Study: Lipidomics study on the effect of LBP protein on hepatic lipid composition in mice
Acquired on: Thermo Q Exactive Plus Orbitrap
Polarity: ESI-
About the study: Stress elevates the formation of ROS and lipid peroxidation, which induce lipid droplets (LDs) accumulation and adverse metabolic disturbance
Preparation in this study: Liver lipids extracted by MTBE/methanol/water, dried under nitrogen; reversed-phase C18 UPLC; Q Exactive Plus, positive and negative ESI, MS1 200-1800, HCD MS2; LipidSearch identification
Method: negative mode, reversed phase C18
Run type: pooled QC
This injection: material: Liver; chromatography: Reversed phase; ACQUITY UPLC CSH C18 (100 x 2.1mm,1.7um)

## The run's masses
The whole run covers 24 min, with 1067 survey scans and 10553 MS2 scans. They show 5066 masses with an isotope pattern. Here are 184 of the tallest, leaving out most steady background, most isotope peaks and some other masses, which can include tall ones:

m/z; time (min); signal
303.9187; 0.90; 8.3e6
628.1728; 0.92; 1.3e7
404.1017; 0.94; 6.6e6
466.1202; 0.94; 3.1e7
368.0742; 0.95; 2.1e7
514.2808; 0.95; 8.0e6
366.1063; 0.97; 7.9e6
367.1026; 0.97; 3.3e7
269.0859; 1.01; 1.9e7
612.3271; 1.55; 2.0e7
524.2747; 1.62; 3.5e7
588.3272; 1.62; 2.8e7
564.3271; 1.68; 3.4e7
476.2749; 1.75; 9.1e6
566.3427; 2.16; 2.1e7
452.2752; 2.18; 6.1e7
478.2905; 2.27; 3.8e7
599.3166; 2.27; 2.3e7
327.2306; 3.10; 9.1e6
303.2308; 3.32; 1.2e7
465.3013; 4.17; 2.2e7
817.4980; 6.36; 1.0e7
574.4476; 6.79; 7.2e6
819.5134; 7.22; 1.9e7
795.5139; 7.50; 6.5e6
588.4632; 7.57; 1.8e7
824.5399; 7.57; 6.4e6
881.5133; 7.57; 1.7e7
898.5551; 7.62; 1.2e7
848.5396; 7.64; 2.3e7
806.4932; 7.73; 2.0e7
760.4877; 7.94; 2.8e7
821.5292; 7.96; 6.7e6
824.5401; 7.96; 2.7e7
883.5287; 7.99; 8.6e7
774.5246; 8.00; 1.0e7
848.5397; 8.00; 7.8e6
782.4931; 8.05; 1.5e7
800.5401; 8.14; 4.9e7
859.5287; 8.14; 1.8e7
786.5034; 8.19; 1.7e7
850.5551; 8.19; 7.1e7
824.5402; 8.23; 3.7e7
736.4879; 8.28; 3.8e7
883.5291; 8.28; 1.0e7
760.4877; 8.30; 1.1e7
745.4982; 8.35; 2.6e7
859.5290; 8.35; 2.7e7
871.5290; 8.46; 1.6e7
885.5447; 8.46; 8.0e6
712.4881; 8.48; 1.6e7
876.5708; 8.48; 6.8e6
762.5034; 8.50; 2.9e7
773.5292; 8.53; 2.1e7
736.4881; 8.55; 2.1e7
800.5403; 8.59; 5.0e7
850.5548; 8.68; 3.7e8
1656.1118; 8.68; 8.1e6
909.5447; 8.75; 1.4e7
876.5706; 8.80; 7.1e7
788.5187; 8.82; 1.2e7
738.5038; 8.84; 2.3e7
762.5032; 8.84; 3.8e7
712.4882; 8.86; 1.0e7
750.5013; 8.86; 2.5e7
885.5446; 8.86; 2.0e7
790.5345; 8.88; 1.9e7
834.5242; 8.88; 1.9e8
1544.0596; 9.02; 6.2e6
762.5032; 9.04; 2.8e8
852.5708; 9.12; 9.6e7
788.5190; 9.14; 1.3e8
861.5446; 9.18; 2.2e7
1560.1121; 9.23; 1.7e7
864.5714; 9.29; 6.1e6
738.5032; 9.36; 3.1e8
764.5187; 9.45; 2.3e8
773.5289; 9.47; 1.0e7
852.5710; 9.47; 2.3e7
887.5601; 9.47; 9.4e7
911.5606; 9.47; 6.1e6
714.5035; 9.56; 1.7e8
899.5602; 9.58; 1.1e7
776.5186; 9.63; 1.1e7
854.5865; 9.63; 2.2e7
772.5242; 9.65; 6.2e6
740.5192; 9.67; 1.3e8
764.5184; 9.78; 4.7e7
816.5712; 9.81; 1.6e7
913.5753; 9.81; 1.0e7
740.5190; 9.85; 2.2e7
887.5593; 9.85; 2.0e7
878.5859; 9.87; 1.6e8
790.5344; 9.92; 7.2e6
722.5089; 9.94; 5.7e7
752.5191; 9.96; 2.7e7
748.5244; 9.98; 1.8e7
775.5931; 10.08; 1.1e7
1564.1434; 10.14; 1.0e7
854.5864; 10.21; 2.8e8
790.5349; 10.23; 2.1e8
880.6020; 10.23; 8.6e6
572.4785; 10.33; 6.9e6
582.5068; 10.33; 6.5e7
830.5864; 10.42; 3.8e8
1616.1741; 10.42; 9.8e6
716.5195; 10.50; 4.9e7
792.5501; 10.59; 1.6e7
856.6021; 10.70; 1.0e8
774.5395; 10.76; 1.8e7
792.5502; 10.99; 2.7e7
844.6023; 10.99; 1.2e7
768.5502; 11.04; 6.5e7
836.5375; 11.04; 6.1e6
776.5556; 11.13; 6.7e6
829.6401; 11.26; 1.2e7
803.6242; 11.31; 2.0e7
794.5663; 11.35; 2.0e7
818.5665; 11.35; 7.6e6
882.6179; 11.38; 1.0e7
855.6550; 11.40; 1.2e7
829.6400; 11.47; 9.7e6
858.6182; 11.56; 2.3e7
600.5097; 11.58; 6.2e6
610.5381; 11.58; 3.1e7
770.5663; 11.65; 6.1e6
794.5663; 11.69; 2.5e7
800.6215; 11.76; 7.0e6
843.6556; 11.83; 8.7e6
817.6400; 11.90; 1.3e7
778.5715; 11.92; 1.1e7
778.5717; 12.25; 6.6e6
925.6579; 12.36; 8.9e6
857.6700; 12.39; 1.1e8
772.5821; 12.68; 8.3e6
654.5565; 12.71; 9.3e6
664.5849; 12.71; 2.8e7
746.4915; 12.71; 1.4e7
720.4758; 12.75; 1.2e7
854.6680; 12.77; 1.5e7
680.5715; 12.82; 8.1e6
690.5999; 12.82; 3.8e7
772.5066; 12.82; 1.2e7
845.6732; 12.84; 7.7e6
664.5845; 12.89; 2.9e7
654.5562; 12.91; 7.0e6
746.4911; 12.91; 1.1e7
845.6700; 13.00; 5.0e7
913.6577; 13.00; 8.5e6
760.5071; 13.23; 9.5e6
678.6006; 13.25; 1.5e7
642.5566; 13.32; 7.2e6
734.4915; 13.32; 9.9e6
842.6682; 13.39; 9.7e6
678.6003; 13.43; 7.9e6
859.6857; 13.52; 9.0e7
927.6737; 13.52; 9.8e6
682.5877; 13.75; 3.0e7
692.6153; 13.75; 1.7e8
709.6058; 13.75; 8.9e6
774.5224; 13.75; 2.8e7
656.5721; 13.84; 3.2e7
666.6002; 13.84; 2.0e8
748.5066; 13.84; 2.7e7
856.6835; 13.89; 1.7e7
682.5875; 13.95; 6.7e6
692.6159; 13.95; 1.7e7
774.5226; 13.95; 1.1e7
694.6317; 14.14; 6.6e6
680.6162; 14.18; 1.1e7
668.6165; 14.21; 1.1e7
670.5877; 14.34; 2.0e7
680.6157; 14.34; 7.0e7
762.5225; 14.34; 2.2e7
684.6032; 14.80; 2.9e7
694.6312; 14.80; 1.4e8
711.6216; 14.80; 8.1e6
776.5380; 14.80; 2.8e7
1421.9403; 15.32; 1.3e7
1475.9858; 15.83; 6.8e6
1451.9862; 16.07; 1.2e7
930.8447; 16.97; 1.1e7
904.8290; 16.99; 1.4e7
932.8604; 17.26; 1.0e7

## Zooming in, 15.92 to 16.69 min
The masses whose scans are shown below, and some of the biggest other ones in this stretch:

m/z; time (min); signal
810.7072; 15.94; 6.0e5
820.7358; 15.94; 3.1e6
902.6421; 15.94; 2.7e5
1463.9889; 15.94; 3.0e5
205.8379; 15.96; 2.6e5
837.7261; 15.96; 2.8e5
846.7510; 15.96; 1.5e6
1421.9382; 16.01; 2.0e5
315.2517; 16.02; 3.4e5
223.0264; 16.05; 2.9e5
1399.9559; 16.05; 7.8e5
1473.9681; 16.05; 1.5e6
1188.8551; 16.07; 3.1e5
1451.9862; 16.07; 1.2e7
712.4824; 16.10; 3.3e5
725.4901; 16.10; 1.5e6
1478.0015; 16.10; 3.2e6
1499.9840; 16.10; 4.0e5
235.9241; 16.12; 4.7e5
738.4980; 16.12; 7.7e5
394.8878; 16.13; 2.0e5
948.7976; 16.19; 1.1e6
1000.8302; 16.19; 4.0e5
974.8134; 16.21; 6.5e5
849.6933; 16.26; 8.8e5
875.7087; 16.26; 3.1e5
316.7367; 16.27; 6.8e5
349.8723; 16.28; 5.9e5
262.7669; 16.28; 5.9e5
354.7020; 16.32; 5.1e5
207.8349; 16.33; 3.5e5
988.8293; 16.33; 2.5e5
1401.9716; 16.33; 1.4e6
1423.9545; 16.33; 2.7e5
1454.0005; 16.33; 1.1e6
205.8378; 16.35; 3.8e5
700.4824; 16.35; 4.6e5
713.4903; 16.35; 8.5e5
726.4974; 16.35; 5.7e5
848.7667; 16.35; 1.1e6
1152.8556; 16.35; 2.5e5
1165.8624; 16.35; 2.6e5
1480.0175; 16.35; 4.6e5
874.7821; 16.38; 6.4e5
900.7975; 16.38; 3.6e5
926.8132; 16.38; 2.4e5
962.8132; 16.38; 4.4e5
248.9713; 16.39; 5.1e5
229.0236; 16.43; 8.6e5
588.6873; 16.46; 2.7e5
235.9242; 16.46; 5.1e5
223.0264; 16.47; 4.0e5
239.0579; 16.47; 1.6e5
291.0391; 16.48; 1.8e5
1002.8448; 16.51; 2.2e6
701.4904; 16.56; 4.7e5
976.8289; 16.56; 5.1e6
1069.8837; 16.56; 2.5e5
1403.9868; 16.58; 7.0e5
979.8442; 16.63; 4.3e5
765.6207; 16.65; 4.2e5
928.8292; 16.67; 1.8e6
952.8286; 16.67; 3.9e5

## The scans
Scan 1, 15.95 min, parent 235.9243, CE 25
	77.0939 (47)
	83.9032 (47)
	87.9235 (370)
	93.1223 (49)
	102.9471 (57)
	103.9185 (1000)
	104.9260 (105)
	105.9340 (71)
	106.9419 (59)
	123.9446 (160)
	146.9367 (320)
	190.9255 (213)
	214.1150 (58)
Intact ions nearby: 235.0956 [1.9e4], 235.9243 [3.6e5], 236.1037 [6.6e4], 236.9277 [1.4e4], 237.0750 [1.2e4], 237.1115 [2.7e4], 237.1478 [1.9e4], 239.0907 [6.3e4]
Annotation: Likely inorganic or metal-containing ion.

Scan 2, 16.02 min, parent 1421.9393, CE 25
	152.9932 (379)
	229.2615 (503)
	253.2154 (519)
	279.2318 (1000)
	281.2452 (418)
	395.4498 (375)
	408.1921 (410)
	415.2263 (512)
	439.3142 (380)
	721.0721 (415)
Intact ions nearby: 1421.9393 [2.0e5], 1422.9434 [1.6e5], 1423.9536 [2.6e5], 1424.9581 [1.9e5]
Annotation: Ion formula probably C79H139O17P2-.

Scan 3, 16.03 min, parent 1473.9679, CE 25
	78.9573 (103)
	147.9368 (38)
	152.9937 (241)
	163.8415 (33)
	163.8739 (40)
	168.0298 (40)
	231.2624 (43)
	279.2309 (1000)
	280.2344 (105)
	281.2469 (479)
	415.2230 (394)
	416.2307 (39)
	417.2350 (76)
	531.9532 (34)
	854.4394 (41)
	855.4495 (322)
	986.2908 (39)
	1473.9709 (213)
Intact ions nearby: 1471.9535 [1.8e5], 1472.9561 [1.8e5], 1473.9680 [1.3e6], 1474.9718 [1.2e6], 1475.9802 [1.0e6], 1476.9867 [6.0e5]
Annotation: Ion formula probably C83H143O17P2-.

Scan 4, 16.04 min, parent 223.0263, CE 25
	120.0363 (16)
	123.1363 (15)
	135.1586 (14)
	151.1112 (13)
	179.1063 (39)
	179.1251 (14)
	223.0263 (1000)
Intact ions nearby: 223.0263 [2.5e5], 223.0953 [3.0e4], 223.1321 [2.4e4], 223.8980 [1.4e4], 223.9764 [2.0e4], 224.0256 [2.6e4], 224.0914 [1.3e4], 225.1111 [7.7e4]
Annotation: Likely inorganic or metal-containing ion. This scan alone may not settle the call.

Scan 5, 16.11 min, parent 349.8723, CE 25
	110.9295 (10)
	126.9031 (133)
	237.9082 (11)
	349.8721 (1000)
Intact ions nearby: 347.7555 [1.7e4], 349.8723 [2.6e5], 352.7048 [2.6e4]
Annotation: Likely inorganic or metal-containing ion. This scan alone may not settle the call.

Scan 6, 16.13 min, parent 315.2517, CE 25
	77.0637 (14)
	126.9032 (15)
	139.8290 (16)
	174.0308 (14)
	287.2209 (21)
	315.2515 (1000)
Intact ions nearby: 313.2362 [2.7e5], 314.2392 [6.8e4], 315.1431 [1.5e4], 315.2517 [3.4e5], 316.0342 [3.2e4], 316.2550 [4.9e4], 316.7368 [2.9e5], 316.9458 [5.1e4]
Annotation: Ion formula probably C18H35O4-. This scan alone may not settle the call.

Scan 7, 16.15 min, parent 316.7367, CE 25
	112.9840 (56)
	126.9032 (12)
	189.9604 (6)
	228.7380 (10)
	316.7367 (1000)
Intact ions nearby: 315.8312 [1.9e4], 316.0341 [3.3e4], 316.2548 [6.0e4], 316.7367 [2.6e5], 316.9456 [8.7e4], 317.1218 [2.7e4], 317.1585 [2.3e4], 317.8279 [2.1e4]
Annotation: Likely inorganic or metal-containing ion.

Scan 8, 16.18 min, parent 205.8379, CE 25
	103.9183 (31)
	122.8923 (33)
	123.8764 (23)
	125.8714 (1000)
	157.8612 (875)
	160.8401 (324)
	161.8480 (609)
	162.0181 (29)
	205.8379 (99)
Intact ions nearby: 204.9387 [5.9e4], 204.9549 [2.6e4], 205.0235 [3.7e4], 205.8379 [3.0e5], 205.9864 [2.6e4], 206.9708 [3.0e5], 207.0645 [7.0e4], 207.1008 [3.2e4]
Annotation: Likely inorganic or metal-containing ion.

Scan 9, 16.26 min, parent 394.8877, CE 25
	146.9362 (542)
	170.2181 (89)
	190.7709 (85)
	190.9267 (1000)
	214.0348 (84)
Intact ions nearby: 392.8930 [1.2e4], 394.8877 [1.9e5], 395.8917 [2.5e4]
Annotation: Likely inorganic or metal-containing ion.

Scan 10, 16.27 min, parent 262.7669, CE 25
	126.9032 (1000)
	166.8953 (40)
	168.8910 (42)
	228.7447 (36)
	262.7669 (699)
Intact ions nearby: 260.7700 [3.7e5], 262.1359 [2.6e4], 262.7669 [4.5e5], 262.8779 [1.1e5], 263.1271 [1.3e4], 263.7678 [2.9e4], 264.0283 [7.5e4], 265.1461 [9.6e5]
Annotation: Likely inorganic or metal-containing ion.

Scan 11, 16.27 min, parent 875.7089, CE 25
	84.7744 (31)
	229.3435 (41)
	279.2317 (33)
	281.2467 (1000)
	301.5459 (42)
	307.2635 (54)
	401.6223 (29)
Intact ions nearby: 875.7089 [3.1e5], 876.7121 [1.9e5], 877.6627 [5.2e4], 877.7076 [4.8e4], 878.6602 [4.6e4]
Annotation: C57H95O6-; most likely C57H96O6 as [M-H]-. No structure assigned. Class: Glycerolipids.

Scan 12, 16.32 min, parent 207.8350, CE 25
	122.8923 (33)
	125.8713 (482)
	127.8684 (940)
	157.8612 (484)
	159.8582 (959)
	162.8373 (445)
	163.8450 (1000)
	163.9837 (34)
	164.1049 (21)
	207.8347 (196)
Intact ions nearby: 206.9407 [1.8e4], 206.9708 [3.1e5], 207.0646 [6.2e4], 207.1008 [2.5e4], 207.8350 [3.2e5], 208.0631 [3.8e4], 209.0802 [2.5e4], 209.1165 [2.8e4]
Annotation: Likely inorganic or metal-containing ion.

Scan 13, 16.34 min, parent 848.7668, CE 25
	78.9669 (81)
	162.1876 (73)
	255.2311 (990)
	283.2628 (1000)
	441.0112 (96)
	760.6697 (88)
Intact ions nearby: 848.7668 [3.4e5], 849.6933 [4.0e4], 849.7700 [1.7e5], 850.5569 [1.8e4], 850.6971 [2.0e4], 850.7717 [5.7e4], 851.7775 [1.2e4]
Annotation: Ion formula probably C53H102NO6-.

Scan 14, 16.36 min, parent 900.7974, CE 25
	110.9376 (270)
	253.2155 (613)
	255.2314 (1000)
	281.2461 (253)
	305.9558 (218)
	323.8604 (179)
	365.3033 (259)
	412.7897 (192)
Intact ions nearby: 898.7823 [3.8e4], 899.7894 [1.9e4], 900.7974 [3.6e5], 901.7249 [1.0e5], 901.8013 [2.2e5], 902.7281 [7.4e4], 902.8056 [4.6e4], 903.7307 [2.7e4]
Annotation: Ion formula probably C57H106NO6-.

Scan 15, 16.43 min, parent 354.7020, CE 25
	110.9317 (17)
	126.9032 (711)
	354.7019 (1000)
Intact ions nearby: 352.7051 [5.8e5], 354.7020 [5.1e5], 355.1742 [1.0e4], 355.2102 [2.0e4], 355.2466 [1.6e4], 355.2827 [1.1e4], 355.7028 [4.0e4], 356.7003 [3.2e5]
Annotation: Likely inorganic or metal-containing ion. This scan alone may not settle the call.

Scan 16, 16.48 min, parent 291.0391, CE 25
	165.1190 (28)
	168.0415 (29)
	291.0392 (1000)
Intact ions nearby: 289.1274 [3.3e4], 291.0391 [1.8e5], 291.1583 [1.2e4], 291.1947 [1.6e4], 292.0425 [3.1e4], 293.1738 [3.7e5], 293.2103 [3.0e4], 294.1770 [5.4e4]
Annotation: Likely inorganic or metal-containing ion. This scan alone may not settle the call.

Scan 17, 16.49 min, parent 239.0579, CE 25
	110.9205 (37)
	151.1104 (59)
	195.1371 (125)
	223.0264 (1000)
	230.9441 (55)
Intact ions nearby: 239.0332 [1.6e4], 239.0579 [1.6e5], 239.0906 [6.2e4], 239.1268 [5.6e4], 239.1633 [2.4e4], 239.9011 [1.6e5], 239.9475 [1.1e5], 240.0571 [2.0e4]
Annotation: Candidate ion formulas, none certain: C11H12ClN2O2-, score 0.36; C8H15O6S-, score 0.11. The spectrum may be mixed.

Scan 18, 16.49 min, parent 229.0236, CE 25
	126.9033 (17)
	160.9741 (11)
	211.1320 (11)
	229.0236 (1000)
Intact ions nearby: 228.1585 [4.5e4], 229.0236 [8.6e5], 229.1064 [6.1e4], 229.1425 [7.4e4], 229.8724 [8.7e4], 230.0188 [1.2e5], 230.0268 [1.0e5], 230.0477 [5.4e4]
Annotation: Likely inorganic or metal-containing ion. This scan alone may not settle the call.

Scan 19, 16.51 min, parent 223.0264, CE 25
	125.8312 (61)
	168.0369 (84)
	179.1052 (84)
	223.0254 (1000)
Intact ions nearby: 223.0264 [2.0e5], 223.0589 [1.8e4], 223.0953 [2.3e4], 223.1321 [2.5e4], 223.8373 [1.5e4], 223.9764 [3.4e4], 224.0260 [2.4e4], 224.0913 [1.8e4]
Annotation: Likely inorganic or metal-containing ion. This scan alone may not settle the call.

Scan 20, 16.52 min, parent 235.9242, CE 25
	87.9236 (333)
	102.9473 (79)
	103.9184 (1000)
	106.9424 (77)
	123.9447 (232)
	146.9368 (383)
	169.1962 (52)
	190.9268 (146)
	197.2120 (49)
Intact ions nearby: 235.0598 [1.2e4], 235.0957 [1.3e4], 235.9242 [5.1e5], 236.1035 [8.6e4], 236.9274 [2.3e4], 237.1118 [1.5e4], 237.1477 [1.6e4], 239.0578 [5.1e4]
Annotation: Likely inorganic or metal-containing ion.

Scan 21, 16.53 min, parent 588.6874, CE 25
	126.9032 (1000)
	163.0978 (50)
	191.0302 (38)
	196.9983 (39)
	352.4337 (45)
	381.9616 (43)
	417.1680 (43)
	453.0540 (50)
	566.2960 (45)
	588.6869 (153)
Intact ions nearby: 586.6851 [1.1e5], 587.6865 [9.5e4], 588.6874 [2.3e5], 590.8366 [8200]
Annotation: Likely inorganic or metal-containing ion. This scan alone may not settle the call.

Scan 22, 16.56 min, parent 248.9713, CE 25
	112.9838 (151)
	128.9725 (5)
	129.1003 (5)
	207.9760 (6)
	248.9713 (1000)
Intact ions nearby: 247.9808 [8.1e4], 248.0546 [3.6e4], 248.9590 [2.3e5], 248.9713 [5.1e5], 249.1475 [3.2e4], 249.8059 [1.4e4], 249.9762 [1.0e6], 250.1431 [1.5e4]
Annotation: Likely inorganic or metal-containing ion.

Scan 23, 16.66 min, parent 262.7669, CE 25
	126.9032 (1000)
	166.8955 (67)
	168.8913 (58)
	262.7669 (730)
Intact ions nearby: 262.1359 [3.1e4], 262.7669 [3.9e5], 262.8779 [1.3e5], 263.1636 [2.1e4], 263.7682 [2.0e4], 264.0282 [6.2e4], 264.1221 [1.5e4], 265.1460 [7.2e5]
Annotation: Likely inorganic or metal-containing ion.

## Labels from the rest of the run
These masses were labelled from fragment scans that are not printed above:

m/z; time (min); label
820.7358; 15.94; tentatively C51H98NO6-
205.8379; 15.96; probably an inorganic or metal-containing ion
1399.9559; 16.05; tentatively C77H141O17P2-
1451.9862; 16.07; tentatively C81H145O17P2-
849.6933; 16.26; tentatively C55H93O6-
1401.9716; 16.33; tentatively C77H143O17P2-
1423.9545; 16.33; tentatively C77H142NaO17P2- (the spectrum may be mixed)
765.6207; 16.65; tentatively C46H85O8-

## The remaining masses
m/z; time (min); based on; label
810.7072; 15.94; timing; probably [M+Cl]- of the molecule that gives 820.7358 (tentatively C50H97NO4)
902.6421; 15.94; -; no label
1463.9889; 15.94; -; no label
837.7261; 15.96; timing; probably [M+NO3]- of the molecule that gives 820.7358 (tentatively C50H97NO4)
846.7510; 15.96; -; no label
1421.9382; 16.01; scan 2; tentatively C79H139O17P2-
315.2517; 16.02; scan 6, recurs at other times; tentatively C18H35O4- (perhaps background, or a peak's tail)
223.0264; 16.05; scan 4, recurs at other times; probably an inorganic or metal-containing ion (perhaps background, or a peak's tail)
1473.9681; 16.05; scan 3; tentatively C83H143O17P2-
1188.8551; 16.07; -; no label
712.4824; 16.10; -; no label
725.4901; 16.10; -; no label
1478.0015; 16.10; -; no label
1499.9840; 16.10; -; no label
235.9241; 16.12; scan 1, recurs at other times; probably an inorganic or metal-containing ion (perhaps background, or a peak's tail)
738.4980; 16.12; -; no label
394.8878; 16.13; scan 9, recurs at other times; probably an inorganic or metal-containing ion (perhaps background, or a peak's tail)
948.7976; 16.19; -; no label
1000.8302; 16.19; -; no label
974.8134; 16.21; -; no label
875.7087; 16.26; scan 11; probably C57H96O6 [M-H]-
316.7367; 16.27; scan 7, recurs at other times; probably an inorganic or metal-containing ion (perhaps background, or a peak's tail)
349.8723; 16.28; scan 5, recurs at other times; probably an inorganic or metal-containing ion (perhaps background, or a peak's tail)
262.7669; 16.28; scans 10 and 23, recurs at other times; probably an inorganic or metal-containing ion (perhaps background, or a peak's tail)
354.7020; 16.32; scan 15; probably an inorganic or metal-containing ion
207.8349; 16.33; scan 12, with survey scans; probably an isotope peak of 205.8378
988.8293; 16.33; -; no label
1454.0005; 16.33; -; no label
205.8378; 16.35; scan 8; probably an inorganic or metal-containing ion
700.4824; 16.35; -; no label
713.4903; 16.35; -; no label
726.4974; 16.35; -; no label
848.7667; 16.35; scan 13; tentatively C53H102NO6-
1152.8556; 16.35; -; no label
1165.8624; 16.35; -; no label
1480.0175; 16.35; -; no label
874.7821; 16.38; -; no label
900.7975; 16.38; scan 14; tentatively C57H106NO6-
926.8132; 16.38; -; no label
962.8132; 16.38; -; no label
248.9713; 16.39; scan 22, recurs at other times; probably an inorganic or metal-containing ion (perhaps background, or a peak's tail)
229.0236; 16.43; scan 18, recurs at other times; probably an inorganic or metal-containing ion (perhaps background, or a peak's tail)
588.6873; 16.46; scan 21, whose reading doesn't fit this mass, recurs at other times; no label (perhaps background, or a peak's tail)
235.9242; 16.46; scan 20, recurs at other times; probably an inorganic or metal-containing ion (perhaps background, or a peak's tail)
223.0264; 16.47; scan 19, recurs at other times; probably an inorganic or metal-containing ion (perhaps background, or a peak's tail)
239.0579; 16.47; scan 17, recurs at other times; no label (perhaps background, or a peak's tail)
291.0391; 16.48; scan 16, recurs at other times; probably an inorganic or metal-containing ion (perhaps background, or a peak's tail)
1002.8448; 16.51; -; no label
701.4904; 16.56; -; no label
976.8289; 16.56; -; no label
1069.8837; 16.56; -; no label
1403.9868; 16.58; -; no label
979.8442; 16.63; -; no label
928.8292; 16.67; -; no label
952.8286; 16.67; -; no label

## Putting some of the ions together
- At 15.94 min, 3 masses probably come from one molecule, C50H97NO4: 820.7358 [M+HCOO]-, 810.7072 [M+Cl]- and 837.7261 [M+NO3]-.